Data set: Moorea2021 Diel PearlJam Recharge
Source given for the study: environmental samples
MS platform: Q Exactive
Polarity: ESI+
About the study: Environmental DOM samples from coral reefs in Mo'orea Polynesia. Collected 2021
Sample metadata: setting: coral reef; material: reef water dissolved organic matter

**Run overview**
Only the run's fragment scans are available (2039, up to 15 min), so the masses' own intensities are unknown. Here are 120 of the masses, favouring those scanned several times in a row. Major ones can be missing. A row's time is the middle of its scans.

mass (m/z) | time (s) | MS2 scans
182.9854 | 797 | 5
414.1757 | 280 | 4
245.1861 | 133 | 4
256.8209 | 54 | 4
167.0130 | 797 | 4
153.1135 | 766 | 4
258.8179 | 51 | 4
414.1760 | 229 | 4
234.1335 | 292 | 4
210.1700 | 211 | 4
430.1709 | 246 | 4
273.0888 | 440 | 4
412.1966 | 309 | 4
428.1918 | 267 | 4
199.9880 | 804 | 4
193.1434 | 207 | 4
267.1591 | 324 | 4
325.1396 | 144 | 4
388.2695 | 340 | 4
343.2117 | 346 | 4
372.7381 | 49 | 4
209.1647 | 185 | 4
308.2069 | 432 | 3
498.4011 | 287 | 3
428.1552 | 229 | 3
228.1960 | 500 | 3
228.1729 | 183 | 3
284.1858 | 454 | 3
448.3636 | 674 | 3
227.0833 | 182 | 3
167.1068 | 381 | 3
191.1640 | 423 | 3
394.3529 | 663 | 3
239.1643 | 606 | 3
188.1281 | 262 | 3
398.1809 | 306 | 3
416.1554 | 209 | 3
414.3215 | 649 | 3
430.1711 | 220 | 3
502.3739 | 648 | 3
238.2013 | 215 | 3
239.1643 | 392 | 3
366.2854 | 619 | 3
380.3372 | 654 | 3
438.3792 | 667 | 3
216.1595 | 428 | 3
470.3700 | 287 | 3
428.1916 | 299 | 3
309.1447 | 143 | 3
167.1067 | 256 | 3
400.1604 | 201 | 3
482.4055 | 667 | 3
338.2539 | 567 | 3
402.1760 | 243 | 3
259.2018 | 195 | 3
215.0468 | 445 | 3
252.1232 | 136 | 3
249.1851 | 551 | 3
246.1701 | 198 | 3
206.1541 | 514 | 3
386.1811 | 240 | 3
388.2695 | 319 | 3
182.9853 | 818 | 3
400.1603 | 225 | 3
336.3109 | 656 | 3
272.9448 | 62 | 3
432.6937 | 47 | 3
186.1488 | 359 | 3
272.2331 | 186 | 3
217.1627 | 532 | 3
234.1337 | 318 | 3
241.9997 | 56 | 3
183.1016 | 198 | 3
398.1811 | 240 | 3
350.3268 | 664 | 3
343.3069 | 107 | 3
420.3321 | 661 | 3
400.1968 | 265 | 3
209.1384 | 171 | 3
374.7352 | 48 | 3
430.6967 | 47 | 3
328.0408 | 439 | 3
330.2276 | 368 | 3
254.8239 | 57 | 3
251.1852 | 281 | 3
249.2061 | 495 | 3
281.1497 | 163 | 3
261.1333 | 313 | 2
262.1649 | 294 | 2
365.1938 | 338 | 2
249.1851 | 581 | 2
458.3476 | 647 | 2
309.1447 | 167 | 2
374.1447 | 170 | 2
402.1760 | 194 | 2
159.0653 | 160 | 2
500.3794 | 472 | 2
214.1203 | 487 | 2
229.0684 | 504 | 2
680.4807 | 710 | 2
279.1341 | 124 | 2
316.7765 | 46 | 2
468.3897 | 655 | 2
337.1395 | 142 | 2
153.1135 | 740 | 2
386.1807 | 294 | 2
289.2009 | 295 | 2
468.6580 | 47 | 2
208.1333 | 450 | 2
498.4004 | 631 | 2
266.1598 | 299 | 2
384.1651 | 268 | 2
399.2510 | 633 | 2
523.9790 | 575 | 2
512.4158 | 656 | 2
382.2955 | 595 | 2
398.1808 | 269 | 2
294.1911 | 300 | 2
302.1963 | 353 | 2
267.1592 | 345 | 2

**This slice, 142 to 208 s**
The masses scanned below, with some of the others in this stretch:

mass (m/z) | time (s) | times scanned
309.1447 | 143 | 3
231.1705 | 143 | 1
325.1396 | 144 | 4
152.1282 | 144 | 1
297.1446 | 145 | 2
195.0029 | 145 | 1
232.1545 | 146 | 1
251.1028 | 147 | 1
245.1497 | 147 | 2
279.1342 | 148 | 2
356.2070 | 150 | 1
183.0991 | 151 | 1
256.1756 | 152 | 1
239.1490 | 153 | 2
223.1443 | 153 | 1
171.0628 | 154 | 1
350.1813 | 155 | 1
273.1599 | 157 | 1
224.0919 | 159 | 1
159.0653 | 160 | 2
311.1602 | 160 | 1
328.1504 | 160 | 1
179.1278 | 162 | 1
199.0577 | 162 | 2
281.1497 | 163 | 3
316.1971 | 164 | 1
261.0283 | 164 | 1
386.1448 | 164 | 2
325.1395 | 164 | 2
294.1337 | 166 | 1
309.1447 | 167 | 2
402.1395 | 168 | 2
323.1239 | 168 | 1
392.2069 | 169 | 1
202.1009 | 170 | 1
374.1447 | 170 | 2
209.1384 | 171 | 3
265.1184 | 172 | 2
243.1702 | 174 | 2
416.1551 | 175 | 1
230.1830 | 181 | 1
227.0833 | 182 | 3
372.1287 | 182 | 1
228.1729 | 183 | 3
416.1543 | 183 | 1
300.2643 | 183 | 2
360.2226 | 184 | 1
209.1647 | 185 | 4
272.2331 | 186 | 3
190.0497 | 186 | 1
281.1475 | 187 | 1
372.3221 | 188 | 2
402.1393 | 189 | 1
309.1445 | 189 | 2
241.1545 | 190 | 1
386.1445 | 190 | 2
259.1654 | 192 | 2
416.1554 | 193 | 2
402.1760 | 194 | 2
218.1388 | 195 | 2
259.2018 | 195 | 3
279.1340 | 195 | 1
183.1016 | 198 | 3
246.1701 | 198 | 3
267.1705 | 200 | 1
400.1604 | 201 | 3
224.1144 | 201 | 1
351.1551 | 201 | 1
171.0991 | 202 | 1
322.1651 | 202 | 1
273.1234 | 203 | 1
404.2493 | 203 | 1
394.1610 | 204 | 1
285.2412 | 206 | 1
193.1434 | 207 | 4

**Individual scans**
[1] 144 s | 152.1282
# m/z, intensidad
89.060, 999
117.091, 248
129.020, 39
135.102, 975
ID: Likely 2-(2-Ethoxyethoxy)ethanol, CCOCCOCCO (C6H14O3, [M+NH4]+). Likely class: Organooxygen compounds.
Possible structures for C6H14O3 [M+NH4]+ (probability): 2-(2-Ethoxyethoxy)ethanol, CCOCCOCCO (77%); something else (23%)

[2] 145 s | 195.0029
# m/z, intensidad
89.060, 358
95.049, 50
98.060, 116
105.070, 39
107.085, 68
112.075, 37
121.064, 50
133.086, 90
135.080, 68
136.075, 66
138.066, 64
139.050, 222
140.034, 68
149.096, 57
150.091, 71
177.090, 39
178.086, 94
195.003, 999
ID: Unknown.

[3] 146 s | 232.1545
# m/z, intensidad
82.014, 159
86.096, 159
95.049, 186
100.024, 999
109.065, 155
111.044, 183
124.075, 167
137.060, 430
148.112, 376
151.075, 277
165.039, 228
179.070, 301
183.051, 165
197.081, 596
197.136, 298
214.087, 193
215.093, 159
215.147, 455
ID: Tentative composition C11H22NO4+.

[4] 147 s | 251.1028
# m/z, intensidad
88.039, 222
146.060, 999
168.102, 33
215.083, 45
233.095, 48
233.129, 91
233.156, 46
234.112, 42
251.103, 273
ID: Ion C12H15N2O4+, likely [M+H]+ of C12H14N2O4; structure open.
Possible structures for C12H14N2O4 [M+H]+ (probability): COC(=O)C(N)CC1(O)C(=O)Nc2ccccc21 (in silico) (10%); something else (90%)

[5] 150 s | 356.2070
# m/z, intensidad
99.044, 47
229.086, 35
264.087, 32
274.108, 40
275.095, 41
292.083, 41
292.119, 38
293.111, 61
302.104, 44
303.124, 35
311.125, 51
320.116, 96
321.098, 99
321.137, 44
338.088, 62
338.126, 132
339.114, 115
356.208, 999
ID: Likely metal adduct ion.

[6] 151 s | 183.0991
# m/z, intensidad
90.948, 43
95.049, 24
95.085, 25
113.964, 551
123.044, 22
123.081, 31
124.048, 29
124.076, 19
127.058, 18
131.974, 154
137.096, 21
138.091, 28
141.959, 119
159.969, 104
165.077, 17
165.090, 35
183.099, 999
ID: Tentative composition C6H11N6O+. The call may need more than this one scan.

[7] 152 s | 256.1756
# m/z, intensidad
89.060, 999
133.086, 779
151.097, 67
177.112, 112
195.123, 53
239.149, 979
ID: Peaks explained: 239.149 C10H23O6+, 89.060 C4H9O2+. [M+NH4]+ of C10H22O6: pentaethylene glycol, OCCOCCOCCOCCOCCO. Likely class: Organooxygen compounds.
Possible structures for C10H22O6 [M+NH4]+ (probability): pentaethylene glycol, OCCOCCOCCOCCOCCO (91%); something else (9%)

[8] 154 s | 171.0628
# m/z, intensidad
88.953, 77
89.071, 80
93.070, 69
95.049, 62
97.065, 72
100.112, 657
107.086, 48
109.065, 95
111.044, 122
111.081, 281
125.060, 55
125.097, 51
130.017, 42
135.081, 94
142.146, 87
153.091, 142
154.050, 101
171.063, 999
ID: Tentative composition C6H12NaO4+. The call may need more than this one scan.

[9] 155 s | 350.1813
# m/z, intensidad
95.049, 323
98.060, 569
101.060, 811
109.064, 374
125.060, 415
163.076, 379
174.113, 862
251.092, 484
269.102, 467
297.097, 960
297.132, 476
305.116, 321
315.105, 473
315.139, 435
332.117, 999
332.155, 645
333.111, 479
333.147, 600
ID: Tentative composition C15H28NO8+. Another ion of the same compound would help confirm this.

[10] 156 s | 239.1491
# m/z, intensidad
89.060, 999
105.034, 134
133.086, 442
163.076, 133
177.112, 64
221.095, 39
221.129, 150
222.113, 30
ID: Elutes with scan 7, and the two masses fit one molecule, C10H22O6, as [M+NH4]+ there and [M+H]+ here. [M+H]+ of C10H22O6; best candidate, uncertain: pentaethylene glycol, OCCOCCOCCOCCOCCO. Likely class: Organooxygen compounds.
Possible structures for C10H22O6 [M+H]+ (probability): pentaethylene glycol, OCCOCCOCCOCCOCCO (67%); something else (33%)

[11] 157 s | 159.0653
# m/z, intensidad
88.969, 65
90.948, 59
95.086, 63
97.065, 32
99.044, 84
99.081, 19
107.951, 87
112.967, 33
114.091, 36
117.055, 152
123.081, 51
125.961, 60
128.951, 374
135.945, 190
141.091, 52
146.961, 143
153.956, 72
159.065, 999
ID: Likely inorganic or metal-containing ion.

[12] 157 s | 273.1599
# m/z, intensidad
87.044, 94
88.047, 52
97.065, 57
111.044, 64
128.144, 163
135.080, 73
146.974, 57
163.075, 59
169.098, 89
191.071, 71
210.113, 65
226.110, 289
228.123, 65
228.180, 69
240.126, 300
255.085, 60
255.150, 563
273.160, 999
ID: Ion C16H21N2O2+, likely [M+H]+ of C16H20N2O2; structure open.

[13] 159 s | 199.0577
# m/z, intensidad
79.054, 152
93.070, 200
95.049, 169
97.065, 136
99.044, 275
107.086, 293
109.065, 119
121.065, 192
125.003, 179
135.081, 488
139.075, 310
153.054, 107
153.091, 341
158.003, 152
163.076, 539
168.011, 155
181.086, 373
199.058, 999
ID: Tentative composition C7H12NaO5+. Another ion of the same compound would help confirm this.

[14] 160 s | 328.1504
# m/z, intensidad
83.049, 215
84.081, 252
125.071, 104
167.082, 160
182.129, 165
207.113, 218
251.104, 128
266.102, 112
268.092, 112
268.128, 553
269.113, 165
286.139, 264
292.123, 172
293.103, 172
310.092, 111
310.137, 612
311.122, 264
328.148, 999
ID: Neutral losses: C2H2O to 286.139, C8H13NO5 to 125.071. Small ions: 167.082 C8H11N2O2+, 125.071 C6H9N2O+, 84.081 C5H10N+, 83.049 C5H7O+.

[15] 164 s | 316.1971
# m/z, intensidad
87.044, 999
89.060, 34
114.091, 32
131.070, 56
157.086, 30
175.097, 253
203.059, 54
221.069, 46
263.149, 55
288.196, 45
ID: Tentative composition C12H30NO8+.

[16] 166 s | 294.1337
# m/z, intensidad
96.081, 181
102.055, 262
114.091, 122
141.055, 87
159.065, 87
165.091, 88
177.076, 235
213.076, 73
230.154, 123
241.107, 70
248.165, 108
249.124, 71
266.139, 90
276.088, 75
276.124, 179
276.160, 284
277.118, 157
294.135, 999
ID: Ion C15H20NO5+, likely [M+H]+ of C15H19NO5; structure open.

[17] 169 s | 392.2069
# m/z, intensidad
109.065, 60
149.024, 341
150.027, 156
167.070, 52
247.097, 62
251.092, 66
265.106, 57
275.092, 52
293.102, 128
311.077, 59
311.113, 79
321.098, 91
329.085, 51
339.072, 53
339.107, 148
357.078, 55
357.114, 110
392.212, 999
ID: Small ions: 109.065 C7H9O+.

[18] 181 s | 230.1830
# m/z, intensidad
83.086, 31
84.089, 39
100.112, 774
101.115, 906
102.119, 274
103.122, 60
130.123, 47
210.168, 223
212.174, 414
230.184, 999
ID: Unknown.

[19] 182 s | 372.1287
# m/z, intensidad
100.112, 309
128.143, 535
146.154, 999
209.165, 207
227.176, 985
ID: Composition C16H22NO9+; not identified further. A better scan would help confirm this.

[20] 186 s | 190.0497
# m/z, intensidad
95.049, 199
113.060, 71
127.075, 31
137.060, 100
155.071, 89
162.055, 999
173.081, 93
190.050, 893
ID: [M+H]+ of C10H7NO3; best candidate, uncertain: Kynurenic acid, O=C(O)c1cc(=O)c2ccccc2[nH]1.
Possible structures for C10H7NO3 [M+H]+ (probability): Kynurenic acid, O=C(O)c1cc(=O)c2ccccc2[nH]1 (62%); 8-hydroxy-2-quinolinecarboxylic acid, O=C(O)c1ccc2cccc(O)c2n1 (6%); something else (32%)

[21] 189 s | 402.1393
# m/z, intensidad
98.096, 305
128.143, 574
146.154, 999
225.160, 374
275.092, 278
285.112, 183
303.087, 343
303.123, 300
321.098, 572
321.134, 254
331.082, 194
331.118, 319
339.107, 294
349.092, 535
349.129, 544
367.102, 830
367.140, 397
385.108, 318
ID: Assigned product ions: 367.102 C17H19O9+, 349.092 C17H17O8+, 339.107 C16H19O8+, 321.098 C16H17O7+, 303.087 C16H15O6+, 275.092 C15H15O5+. Composition C17H24NO10+; not identified further.

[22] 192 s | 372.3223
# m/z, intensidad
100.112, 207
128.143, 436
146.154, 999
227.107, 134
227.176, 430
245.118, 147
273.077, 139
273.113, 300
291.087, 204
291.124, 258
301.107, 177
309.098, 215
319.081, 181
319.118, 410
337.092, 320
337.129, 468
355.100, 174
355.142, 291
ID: Small ions: 146.154 C8H20NO+, 128.143 C8H18N+, 100.112 C6H14N+.

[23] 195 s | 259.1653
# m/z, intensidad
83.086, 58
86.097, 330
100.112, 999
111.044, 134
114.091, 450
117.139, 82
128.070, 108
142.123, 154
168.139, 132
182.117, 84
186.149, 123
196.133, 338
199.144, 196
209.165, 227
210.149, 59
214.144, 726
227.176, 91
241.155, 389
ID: Ion C12H23N2O4+, likely [M+H]+ of C12H22N2O4; structure open. Likely class: Fatty Acyls. A better scan would help confirm this.

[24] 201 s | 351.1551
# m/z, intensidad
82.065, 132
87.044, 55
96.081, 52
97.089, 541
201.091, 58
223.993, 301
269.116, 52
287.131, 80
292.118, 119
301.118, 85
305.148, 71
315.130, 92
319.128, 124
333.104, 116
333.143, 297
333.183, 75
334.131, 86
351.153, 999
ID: Tentative composition C17H23N2O6+.

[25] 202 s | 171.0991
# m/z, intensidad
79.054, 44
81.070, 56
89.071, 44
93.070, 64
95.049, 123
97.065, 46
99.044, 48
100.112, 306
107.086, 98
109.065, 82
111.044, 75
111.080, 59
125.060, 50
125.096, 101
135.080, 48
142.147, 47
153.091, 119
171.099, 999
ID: Tentative composition C7H16NaO3+. Another ion of the same compound would help confirm this.

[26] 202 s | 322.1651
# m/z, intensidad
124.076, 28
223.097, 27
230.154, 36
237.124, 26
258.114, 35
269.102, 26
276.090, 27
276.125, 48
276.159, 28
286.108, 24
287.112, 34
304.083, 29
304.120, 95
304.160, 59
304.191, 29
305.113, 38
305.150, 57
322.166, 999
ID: Composition C17H24NO5+; not identified further. A better scan would help confirm this.

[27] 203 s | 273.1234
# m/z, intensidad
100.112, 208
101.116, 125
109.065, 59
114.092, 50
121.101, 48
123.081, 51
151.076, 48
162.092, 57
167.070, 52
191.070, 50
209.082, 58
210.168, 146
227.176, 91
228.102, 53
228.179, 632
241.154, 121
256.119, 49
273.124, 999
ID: Composition C15H17N2O3+; not identified further. A better scan would help confirm this.

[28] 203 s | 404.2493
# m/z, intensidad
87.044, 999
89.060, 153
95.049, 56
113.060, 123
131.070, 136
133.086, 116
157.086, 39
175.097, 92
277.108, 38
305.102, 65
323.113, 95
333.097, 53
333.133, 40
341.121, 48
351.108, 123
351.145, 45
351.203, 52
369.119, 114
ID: Tentative composition C16H38NO10+. Another ion of the same compound would help confirm this.

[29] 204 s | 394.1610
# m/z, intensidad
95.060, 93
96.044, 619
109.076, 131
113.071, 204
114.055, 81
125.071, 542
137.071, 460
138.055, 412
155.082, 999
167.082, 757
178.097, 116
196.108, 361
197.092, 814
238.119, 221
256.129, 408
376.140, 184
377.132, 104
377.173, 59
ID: Tentative composition C18H24N3O7+.

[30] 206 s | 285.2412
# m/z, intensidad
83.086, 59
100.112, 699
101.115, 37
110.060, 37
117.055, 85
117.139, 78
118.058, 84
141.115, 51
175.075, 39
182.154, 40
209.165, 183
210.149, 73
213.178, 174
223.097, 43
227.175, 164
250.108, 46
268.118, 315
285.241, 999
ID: Small ions: 117.055 C5H9O3+, 83.086 C6H11+.

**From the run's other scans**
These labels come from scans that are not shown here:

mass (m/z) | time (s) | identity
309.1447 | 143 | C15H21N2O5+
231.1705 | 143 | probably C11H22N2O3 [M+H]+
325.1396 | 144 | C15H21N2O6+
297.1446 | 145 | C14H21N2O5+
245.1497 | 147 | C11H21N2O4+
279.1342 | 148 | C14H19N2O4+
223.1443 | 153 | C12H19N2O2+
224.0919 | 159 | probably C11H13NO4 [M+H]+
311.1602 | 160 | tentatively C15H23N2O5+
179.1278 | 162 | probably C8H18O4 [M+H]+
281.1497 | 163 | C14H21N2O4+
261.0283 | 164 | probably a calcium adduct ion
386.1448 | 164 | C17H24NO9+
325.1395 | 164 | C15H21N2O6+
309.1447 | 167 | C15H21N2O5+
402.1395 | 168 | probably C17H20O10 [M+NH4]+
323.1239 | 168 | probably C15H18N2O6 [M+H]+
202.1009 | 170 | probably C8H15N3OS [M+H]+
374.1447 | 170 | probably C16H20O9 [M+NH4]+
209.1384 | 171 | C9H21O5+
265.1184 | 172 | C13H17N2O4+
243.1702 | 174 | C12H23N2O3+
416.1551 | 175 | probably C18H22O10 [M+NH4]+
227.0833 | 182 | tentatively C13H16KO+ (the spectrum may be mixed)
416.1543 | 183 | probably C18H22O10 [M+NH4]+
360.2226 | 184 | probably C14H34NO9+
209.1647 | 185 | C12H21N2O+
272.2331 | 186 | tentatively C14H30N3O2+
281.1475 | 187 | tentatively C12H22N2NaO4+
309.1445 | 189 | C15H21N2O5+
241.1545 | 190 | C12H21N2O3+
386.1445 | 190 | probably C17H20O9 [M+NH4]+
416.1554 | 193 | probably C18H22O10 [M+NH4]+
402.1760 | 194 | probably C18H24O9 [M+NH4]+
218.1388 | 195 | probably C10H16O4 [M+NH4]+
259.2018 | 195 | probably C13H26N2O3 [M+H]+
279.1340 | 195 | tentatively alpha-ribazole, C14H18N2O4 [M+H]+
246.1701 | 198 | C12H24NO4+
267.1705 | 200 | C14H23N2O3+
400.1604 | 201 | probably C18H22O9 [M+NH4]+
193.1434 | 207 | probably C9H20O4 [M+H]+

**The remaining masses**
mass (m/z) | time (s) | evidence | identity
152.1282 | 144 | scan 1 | likely 2-(2-Ethoxyethoxy)ethanol, C6H14O3 [M+NH4]+, usually a lab contaminant
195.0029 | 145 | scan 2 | unassigned
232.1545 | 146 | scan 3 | tentatively C11H22NO4+
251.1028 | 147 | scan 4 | probably C12H14N2O4 [M+H]+
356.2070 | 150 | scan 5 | probably a metal adduct ion
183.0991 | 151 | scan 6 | tentatively C6H11N6O+
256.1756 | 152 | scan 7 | pentaethylene glycol, C10H22O6 [M+NH4]+, usually a lab contaminant
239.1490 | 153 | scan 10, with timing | probably [M+H]+ of the molecule that gives 256.1756 (pentaethylene glycol), usually a lab contaminant
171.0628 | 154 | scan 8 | tentatively C6H12NaO4+
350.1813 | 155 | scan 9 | tentatively C15H28NO8+
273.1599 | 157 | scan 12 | probably C16H20N2O2 [M+H]+
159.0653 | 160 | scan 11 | probably an inorganic or metal-containing ion
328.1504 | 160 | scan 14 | unassigned
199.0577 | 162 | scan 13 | tentatively C7H12NaO5+
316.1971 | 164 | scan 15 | tentatively C12H30NO8+
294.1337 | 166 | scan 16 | probably C15H19NO5 [M+H]+
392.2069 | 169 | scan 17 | unassigned
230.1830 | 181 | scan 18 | unassigned
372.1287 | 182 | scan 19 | probably C16H22NO9+
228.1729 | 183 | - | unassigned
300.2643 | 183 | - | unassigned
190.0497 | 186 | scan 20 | tentatively Kynurenic acid, C10H7NO3 [M+H]+
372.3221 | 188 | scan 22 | unassigned
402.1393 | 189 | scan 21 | C17H24NO10+
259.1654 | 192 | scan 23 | probably C12H22N2O4 [M+H]+
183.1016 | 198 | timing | probably [M+H-H2O]+ of the molecule that gives 218.1388 (C10H16O4)
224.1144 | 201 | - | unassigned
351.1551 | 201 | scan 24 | tentatively C17H23N2O6+
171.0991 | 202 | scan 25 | tentatively C7H16NaO3+
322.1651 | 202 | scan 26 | probably C17H24NO5+
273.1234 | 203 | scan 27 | probably C15H17N2O3+
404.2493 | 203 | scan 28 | tentatively C16H38NO10+
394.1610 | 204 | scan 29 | tentatively C18H24N3O7+
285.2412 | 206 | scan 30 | unassigned

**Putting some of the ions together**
- At 152 s, 2 masses probably come from one molecule, pentaethylene glycol (C10H22O6), usually a lab contaminant: 256.1756 [M+NH4]+ and 239.1490 [M+H]+.
- At 195 s, 2 masses probably come from one molecule, C10H16O4: 218.1388 [M+NH4]+ and 183.1016 [M+H-H2O]+.